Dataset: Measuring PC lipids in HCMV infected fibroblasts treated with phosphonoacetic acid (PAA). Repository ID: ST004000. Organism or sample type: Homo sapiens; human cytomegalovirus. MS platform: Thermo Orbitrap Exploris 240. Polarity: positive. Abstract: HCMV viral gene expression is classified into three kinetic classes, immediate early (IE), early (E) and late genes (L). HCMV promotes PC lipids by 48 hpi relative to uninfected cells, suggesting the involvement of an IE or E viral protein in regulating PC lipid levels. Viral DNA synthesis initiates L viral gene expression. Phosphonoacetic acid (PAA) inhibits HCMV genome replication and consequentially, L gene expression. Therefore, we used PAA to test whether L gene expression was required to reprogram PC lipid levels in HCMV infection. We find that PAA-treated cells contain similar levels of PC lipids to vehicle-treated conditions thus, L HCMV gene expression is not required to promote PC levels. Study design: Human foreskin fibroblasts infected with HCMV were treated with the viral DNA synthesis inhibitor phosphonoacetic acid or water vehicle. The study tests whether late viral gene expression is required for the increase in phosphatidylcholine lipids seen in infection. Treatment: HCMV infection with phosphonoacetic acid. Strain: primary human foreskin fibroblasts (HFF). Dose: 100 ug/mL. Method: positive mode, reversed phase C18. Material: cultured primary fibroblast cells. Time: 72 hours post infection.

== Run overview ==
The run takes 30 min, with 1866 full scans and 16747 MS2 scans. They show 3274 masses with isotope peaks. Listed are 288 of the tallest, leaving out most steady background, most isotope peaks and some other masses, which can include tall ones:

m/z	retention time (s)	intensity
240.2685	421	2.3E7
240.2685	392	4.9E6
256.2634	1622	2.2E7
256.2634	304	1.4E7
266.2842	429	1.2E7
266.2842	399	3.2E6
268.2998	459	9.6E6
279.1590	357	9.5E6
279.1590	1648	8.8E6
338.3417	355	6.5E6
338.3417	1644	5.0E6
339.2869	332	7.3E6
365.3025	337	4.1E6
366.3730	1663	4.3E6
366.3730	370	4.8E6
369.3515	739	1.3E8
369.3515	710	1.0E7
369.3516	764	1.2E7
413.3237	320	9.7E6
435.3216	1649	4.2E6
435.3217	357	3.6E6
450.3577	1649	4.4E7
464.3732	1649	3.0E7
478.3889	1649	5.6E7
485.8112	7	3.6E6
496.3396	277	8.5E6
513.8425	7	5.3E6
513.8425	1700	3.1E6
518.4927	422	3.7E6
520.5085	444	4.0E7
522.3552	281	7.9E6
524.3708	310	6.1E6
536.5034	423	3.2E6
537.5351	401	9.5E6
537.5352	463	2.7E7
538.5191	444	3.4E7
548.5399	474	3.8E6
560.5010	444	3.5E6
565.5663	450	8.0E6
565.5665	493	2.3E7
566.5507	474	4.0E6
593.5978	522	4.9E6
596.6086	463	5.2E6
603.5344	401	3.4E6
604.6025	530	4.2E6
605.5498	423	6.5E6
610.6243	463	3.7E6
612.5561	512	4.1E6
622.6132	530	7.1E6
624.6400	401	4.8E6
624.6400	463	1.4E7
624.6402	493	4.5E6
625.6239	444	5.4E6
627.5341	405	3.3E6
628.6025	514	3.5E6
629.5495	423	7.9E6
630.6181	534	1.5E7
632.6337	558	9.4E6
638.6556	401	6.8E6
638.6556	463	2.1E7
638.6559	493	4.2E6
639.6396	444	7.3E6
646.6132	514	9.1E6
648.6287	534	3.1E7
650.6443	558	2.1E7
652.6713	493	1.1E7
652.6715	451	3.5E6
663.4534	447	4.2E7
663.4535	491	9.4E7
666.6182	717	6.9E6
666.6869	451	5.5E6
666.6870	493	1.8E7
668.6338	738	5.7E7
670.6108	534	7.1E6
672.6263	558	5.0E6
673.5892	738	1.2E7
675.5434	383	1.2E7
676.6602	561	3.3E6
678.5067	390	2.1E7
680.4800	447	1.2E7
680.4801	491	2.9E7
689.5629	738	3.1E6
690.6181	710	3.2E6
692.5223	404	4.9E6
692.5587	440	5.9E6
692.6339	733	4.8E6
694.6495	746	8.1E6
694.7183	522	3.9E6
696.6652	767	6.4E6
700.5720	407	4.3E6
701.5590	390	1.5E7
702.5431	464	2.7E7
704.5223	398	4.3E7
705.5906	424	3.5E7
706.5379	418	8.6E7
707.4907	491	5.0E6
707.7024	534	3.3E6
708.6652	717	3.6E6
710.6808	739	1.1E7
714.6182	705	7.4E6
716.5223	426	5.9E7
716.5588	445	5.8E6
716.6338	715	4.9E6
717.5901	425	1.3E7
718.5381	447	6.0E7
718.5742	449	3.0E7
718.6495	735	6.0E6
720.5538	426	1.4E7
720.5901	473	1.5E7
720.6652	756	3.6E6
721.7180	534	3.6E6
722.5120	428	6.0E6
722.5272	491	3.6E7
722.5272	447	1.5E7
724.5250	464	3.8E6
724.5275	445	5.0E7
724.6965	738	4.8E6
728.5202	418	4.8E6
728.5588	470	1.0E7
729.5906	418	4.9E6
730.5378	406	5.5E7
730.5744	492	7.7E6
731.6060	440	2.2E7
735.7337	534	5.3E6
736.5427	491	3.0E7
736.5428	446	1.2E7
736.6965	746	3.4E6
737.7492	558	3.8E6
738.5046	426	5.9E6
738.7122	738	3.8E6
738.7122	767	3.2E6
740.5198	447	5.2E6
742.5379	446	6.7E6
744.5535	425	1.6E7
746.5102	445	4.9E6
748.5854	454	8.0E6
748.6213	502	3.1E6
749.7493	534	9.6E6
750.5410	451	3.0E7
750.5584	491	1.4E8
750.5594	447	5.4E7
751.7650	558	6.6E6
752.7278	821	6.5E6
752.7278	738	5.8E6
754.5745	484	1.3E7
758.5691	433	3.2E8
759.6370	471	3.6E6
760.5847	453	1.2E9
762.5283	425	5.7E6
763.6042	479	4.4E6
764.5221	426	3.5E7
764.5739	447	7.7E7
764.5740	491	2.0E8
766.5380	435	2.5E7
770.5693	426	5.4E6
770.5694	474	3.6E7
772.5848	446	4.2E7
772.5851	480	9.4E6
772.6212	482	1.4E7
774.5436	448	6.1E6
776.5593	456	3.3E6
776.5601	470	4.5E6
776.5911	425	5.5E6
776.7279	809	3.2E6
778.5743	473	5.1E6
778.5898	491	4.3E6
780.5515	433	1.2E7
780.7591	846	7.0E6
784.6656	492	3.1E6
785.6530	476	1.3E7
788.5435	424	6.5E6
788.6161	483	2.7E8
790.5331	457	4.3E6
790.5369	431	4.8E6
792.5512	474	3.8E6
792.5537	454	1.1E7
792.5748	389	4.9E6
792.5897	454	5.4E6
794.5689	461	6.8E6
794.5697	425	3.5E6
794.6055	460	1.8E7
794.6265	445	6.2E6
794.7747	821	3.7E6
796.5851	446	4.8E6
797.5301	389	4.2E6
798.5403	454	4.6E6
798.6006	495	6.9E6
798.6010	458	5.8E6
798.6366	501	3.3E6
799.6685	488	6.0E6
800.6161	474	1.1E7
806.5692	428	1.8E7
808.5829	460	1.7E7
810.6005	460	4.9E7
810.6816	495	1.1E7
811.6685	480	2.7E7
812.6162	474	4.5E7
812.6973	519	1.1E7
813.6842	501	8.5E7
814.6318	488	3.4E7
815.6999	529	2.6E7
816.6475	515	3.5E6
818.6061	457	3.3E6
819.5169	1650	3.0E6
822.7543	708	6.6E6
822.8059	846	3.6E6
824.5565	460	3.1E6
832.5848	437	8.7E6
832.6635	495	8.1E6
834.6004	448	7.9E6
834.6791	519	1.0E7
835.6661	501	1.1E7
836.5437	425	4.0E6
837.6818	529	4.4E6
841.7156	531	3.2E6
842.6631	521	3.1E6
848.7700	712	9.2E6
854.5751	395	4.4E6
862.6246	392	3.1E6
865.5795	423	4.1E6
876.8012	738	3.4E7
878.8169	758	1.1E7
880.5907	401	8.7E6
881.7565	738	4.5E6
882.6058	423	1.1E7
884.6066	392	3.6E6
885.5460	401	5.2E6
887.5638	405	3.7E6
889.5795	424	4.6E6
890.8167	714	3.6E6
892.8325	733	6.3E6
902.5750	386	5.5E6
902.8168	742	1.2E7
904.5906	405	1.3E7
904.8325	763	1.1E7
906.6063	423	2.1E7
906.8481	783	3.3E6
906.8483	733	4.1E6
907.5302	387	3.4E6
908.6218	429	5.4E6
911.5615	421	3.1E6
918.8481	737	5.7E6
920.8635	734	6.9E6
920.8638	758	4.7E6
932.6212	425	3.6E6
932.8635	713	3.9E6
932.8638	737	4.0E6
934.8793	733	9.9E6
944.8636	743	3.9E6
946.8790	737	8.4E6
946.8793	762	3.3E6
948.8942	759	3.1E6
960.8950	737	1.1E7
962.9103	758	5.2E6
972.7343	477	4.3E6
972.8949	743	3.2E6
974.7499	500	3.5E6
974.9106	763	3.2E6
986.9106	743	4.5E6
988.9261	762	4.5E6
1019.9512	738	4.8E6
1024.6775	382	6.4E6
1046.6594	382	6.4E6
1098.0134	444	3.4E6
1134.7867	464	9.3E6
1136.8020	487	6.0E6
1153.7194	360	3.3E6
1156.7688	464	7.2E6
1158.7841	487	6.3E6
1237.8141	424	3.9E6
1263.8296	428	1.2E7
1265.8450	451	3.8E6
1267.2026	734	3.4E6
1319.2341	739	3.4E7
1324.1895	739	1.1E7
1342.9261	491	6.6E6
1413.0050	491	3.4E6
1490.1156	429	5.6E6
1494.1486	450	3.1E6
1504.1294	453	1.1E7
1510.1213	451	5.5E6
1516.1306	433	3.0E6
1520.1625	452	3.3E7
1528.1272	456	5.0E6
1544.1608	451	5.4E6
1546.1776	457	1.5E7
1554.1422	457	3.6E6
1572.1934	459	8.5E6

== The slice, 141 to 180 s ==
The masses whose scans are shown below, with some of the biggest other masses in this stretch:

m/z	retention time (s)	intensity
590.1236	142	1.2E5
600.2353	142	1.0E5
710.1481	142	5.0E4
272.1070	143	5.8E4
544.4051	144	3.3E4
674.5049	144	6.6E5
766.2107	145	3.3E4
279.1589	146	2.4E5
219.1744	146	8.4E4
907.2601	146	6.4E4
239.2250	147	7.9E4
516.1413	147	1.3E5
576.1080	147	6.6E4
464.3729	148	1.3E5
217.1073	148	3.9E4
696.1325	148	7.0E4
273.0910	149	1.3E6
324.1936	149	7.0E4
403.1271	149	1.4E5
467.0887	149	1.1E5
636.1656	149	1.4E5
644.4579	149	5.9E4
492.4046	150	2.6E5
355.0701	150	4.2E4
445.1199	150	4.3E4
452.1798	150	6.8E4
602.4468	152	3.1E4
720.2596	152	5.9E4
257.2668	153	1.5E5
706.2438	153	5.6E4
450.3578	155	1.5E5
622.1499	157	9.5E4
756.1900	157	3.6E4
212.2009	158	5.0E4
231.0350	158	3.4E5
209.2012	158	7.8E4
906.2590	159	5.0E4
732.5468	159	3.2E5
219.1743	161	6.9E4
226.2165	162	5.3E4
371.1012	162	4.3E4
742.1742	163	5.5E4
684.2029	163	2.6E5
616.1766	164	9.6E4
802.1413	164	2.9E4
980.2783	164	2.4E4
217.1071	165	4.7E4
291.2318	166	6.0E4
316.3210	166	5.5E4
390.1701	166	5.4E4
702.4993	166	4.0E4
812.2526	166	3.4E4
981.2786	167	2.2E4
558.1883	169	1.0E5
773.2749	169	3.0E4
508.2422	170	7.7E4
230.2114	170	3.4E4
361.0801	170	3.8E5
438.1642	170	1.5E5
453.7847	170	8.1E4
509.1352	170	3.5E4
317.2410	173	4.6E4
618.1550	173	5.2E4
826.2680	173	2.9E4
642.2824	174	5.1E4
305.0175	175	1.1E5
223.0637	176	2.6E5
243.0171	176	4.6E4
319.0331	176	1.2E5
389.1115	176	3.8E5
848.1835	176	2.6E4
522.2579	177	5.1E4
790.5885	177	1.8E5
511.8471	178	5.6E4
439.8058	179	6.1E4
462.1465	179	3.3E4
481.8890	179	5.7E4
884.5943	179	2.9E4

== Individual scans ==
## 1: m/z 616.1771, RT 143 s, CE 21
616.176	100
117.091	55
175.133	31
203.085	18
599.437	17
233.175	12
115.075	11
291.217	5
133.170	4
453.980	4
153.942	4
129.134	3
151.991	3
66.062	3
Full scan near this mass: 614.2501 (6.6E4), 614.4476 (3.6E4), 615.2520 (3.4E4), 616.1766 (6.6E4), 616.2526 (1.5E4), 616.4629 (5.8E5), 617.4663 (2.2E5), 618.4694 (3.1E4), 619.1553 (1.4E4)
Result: Unknown. The spectrum may be mixed.

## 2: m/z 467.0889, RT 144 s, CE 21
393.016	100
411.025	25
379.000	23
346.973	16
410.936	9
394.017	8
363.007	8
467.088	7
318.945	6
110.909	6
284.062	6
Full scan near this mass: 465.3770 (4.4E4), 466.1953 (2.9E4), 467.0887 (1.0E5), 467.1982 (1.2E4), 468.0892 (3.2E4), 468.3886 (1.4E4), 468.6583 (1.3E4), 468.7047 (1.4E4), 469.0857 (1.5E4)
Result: Mass differences fit C4H8 to 411.025. Ranked ion formulas (unconfirmed): C14H19N4O14+, score 0.25.

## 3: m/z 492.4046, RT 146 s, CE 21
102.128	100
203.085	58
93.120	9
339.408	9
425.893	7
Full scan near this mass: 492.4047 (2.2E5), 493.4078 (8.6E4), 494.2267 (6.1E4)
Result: Best ion formula, uncertain: C30H54NO4+. Estimated probability 0.78.
Assigned peaks: 102.128: C6H16N+

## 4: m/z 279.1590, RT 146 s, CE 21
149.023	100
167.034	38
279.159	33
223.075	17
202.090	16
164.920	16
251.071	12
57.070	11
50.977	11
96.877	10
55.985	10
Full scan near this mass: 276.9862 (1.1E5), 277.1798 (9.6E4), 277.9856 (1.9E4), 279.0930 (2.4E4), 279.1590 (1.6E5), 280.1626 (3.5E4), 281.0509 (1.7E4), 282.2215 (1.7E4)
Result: Likely formula C16H22O4 ([M+H]+, ion C16H23O4+). Estimated probability 0.93. Likely class: Benzene and substituted derivatives. A better scan would help confirm this.
Assigned peaks: 279.159: C16H23O4+ (precursor); 167.034: C8H7O4+; 149.023: C8H5O3+; 57.070: C4H9+

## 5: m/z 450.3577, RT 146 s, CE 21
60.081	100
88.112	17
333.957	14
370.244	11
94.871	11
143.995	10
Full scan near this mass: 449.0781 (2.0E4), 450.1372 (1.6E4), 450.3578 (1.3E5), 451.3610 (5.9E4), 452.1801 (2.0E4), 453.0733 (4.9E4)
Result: Best ion formula, uncertain: C27H48NO4+. Estimated probability 0.81.
Assigned peaks: 88.112: C5H14N+; 60.081: C3H10N+

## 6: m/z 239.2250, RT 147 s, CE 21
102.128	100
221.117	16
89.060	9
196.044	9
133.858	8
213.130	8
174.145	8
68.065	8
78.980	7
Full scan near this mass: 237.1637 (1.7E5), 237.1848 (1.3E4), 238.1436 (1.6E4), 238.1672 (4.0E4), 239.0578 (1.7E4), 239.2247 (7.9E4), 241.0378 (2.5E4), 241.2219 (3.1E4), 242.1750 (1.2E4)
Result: No annotation.

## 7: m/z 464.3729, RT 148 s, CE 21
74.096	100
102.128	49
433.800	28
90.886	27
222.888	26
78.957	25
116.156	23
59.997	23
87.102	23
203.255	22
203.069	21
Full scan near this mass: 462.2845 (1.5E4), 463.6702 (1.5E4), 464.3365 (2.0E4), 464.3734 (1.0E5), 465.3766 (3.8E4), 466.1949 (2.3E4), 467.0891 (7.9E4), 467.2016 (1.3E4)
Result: Best ion formula, uncertain: C28H50NO4+. Some main peaks are unassigned, so the spectrum may be mixed.

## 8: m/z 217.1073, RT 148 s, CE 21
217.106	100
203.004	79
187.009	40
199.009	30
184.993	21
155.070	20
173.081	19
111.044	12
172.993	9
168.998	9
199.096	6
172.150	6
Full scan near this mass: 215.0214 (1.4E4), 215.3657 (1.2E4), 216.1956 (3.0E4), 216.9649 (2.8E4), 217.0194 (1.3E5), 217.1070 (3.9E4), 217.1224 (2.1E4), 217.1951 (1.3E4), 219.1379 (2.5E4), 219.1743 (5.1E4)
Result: Not annotated. The spectrum may be mixed.

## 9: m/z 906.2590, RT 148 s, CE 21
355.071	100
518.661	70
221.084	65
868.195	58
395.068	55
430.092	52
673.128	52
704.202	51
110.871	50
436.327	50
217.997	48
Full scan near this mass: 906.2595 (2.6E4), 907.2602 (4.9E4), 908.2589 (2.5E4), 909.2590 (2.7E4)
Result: Likely siloxane background ion. A better scan would help confirm this. Estimated probability 0.93.

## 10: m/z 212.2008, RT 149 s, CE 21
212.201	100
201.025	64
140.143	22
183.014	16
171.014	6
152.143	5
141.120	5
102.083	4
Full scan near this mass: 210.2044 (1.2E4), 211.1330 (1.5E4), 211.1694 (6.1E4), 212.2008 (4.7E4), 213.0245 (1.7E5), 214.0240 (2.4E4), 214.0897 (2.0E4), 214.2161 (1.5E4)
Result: Best ion formula, uncertain: C13H26NO+.

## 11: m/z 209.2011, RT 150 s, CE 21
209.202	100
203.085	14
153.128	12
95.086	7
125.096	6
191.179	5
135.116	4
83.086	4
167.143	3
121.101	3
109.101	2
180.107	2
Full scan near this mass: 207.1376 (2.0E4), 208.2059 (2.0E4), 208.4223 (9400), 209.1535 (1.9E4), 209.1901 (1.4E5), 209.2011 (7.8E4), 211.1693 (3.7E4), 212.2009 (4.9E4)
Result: Unassigned. The spectrum may be mixed.

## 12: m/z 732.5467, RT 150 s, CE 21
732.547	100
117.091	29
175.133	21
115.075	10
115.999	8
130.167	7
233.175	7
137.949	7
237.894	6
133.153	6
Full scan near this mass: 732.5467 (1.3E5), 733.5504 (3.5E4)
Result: Likely PPG (12), CC(O)COC(C)COC(C)COC(C)COC(C)COC(C)COC(C)COC(C)COC(C)COC(C)COC(C)COC(C)CO (C36H74O13, [M+NH4]+). Estimated probability 0.84. Likely class: Organooxygen compounds.
Assigned peaks: 732.547: C36H78NO13+ (precursor); 233.175: C12H25O4+; 175.133: C9H19O3+; 117.091: C6H13O2+; 115.075: C6H11O2+
Possible structures for C36H74O13 [M+NH4]+ (probability): 84% PPG (12), CC(O)COC(C)COC(C)COC(C)COC(C)COC(C)COC(C)COC(C)COC(C)COC(C)COC(C)COC(C)CO; 16% other

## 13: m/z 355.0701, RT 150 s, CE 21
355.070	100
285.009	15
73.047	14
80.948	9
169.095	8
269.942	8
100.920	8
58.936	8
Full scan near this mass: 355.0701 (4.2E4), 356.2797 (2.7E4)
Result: Likely siloxane background ion. A better scan would help confirm this. Estimated probability 0.93.

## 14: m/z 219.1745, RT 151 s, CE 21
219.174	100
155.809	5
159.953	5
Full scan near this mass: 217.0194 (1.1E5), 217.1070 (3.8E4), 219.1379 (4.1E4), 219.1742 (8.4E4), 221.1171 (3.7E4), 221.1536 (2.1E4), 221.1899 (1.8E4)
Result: Best ion formula, uncertain: C15H23O+. A better scan would help confirm this.

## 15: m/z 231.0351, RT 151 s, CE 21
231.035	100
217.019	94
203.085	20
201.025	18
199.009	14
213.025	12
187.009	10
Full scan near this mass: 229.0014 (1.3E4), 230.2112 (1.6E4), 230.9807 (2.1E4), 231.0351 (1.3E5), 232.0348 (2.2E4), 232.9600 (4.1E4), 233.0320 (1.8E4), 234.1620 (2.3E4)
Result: Likely metal adduct ion. Estimated probability 0.51.

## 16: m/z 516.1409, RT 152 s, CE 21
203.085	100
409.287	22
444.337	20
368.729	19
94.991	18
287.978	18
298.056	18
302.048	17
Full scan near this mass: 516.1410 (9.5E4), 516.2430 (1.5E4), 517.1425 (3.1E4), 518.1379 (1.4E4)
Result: Ranked ion formulas (unconfirmed): C22H27N3NaO8S+, score 0.44.

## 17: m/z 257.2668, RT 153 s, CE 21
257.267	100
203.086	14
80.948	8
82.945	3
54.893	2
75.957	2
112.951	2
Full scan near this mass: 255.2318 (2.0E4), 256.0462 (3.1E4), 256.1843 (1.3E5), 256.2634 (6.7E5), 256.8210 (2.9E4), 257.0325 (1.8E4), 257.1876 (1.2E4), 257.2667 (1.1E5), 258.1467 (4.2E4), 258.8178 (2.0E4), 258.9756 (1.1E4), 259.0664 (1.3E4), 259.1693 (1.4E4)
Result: Likely inorganic or metal-containing ion. A better scan would help confirm this. Estimated probability 0.78.

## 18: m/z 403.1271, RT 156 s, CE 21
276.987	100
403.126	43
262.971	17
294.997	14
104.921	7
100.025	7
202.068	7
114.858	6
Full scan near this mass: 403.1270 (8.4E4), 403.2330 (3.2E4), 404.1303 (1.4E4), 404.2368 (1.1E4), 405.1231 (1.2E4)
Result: Likely metal adduct ion. Estimated probability 0.58.

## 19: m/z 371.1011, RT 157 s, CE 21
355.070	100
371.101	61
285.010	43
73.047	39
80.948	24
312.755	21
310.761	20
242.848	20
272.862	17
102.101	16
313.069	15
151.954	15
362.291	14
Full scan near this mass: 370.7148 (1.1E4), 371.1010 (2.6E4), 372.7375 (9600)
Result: Likely siloxane background ion. A better scan would help confirm this. Estimated probability 0.93.

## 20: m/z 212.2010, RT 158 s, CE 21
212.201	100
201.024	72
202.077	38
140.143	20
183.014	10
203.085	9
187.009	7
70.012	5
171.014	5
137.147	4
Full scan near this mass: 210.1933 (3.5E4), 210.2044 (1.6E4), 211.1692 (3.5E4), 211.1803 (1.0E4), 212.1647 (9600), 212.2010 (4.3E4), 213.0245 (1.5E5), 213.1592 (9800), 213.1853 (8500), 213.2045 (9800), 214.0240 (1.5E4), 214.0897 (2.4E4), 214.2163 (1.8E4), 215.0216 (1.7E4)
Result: Best ion formula, uncertain: C13H26NO+.

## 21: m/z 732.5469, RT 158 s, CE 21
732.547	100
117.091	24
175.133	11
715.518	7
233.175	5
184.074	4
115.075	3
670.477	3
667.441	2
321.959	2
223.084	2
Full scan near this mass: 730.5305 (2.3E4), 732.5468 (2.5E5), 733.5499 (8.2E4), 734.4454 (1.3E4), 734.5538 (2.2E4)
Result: Likely PPG (12), CC(O)COC(C)COC(C)COC(C)COC(C)COC(C)COC(C)COC(C)COC(C)COC(C)COC(C)COC(C)CO (C36H74O13, [M+NH4]+). Estimated probability 0.84. Likely class: Organooxygen compounds.
Assigned peaks: 732.547: C36H78NO13+ (precursor); 233.175: C12H25O4+; 175.133: C9H19O3+; 117.091: C6H13O2+; 115.075: C6H11O2+
Possible structures for C36H74O13 [M+NH4]+ (probability): 84% PPG (12), CC(O)COC(C)COC(C)COC(C)COC(C)COC(C)COC(C)COC(C)COC(C)COC(C)COC(C)COC(C)CO; 16% other

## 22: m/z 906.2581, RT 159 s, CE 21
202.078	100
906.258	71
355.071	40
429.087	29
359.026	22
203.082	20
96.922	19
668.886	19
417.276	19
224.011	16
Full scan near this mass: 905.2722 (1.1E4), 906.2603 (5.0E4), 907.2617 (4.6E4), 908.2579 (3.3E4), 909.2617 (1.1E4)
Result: Likely siloxane background ion. Estimated probability 0.95.

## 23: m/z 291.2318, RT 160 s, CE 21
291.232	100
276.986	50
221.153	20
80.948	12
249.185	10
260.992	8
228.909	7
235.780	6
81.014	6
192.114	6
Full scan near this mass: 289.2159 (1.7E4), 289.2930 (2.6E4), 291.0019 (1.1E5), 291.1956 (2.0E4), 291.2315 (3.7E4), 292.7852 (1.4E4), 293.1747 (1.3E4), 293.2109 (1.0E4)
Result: Best ion formula, uncertain: C19H31O2+. A better scan would help confirm this. The spectrum may be mixed.

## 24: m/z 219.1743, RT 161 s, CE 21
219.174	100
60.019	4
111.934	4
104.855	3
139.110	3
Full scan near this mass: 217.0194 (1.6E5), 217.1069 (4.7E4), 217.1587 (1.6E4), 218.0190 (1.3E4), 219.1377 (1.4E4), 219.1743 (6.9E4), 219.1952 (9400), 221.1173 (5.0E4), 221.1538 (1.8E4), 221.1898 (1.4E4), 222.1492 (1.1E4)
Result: Best ion formula, uncertain: C15H23O+.

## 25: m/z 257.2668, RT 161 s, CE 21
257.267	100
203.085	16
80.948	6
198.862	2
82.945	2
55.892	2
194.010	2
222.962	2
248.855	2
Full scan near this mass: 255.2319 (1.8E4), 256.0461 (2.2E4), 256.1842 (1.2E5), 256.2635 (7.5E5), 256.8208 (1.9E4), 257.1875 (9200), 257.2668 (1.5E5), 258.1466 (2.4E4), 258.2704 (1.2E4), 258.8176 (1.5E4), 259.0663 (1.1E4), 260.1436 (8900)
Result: Best ion formula, uncertain: C16H34NO+. What was isolated is the M+1 isotope of that ion.

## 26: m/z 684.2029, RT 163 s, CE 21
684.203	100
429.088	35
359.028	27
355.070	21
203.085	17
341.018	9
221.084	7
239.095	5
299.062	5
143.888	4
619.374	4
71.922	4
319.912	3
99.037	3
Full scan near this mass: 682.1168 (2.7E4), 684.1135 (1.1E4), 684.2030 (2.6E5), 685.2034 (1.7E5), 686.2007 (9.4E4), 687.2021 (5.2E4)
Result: Likely siloxane background ion. Estimated probability 0.95.

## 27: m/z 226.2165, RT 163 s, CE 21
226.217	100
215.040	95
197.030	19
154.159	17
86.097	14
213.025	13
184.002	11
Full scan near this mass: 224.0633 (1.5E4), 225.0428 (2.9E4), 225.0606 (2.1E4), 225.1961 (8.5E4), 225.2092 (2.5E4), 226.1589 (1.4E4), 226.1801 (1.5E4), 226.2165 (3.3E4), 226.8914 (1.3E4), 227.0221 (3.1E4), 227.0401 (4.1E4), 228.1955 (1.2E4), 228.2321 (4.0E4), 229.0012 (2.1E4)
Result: Best ion formula, uncertain: C14H28NO+. Another ion of the same compound would help confirm this. The spectrum may be mixed.

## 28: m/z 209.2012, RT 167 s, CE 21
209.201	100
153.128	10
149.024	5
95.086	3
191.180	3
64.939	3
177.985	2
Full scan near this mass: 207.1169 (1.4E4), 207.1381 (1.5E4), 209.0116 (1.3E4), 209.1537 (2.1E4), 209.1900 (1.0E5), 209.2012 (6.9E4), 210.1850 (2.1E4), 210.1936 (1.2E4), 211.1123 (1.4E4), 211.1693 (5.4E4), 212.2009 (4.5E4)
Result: No annotation. The spectrum may be mixed.

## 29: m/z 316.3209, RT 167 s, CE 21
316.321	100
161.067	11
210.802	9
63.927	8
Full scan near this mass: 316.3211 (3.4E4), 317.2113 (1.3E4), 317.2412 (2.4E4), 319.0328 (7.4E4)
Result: Best ion formula, uncertain: C19H42NO2+.

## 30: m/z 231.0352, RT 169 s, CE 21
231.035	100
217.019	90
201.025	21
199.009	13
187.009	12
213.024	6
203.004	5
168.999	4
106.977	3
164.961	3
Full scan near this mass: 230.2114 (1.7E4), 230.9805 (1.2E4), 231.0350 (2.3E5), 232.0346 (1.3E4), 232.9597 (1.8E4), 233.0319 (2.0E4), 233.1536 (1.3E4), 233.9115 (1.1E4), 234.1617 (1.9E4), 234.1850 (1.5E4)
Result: Likely metal adduct ion. Estimated probability 0.51.

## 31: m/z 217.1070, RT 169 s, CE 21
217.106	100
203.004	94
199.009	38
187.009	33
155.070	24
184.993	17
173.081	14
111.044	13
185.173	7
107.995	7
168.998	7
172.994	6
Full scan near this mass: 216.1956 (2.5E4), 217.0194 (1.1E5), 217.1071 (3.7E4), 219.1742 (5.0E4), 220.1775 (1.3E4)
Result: Best ion formula, uncertain: C10H17O5+. The call may need more than this one scan. The spectrum may be mixed.

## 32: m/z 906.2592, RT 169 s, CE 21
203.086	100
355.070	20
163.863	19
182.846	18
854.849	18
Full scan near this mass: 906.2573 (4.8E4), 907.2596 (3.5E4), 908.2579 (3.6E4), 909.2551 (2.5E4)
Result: Likely siloxane background ion. A better scan would help confirm this. Estimated probability 0.93.

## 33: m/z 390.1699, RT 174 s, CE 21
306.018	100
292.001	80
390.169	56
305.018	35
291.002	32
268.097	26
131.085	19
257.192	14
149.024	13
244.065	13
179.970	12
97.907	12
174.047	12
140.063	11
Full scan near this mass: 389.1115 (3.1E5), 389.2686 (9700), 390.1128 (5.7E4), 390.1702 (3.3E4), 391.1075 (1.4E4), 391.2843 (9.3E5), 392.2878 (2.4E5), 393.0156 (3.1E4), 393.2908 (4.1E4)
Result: Best ion formula, uncertain: C24H24NO4+. A better scan would help confirm this. Some main peaks are unassigned, so the spectrum may be mixed. The spectrum may be mixed.

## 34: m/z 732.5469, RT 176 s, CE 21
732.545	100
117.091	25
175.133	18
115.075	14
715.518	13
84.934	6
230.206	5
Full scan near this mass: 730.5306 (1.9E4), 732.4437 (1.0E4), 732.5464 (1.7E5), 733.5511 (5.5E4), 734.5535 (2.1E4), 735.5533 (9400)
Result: Likely PPG (12), CC(O)COC(C)COC(C)COC(C)COC(C)COC(C)COC(C)COC(C)COC(C)COC(C)COC(C)COC(C)CO (C36H74O13, [M+NH4]+). Estimated probability 0.83.
Assigned peaks: 732.545: C36H78NO13+ (precursor); 175.133: C9H19O3+; 117.091: C6H13O2+; 115.075: C6H11O2+
Possible structures for C36H74O13 [M+NH4]+ (probability): 83% PPG (12), CC(O)COC(C)COC(C)COC(C)COC(C)COC(C)COC(C)COC(C)COC(C)COC(C)COC(C)COC(C)CO; 17% other

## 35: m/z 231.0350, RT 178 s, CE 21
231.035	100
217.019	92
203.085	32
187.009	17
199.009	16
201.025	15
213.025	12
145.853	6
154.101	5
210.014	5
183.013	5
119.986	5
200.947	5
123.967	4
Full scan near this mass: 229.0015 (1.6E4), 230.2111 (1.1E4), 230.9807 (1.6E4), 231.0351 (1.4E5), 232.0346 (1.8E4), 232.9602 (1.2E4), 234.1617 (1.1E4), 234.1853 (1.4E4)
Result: Likely metal adduct ion. Estimated probability 0.51.

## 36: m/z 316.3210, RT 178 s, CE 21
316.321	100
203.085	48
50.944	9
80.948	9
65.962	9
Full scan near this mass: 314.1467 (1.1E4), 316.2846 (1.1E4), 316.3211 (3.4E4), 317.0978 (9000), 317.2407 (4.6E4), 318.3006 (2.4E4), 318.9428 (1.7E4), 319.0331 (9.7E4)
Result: Best ion formula, uncertain: C19H42NO2+.

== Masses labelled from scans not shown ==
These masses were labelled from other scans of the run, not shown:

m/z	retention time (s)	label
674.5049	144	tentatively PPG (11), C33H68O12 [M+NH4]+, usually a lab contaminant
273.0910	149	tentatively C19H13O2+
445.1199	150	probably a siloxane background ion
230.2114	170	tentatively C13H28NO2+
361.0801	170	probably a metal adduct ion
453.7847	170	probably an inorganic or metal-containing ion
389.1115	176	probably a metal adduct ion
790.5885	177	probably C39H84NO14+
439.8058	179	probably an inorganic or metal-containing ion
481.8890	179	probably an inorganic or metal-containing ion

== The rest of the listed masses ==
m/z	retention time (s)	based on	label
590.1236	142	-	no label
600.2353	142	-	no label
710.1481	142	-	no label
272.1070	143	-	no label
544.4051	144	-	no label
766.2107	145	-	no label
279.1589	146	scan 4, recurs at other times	probably C16H22O4 [M+H]+ (perhaps background, or a peak's tail)
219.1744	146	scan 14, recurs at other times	tentatively C15H23O+ (perhaps background, or a peak's tail)
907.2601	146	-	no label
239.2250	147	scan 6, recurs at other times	no label (perhaps background, or a peak's tail)
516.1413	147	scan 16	no label
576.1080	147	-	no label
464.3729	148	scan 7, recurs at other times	tentatively C28H50NO4+ (the spectrum may be mixed) (perhaps background, or a peak's tail)
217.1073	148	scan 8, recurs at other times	no label (perhaps background, or a peak's tail)
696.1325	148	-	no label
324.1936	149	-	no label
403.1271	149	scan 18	probably a metal adduct ion
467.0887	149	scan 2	no label
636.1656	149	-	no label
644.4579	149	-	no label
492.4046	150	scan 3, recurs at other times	tentatively C30H54NO4+ (perhaps background, or a peak's tail)
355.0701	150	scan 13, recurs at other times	probably a siloxane background ion (perhaps background, or a peak's tail)
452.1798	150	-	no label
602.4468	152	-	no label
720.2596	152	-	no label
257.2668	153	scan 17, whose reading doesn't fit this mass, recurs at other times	no label (perhaps background, or a peak's tail)
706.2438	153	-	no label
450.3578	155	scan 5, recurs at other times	tentatively C27H48NO4+ (perhaps background, or a peak's tail)
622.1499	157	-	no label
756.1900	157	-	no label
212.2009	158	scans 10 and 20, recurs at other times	tentatively C13H26NO+ (perhaps background, or a peak's tail)
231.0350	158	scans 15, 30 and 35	probably a metal adduct ion
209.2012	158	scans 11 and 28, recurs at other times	no label (perhaps background, or a peak's tail)
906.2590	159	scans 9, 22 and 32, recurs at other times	probably a siloxane background ion (perhaps background, or a peak's tail)
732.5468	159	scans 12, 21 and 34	likely PPG (12), C36H74O13 [M+NH4]+, usually a lab contaminant
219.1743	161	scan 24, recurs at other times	tentatively C15H23O+ (perhaps background, or a peak's tail)
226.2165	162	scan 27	tentatively C14H28NO+ (the spectrum may be mixed)
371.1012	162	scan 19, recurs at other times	probably a siloxane background ion (perhaps background, or a peak's tail)
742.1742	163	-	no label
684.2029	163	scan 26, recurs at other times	probably a siloxane background ion (perhaps background, or a peak's tail)
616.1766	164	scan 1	no label
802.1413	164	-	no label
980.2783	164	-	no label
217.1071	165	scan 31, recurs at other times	tentatively C10H17O5+ (the spectrum may be mixed) (perhaps background, or a peak's tail)
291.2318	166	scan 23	tentatively C19H31O2+ (the spectrum may be mixed)
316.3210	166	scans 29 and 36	tentatively C19H42NO2+
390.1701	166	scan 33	tentatively C24H24NO4+ (the spectrum may be mixed)
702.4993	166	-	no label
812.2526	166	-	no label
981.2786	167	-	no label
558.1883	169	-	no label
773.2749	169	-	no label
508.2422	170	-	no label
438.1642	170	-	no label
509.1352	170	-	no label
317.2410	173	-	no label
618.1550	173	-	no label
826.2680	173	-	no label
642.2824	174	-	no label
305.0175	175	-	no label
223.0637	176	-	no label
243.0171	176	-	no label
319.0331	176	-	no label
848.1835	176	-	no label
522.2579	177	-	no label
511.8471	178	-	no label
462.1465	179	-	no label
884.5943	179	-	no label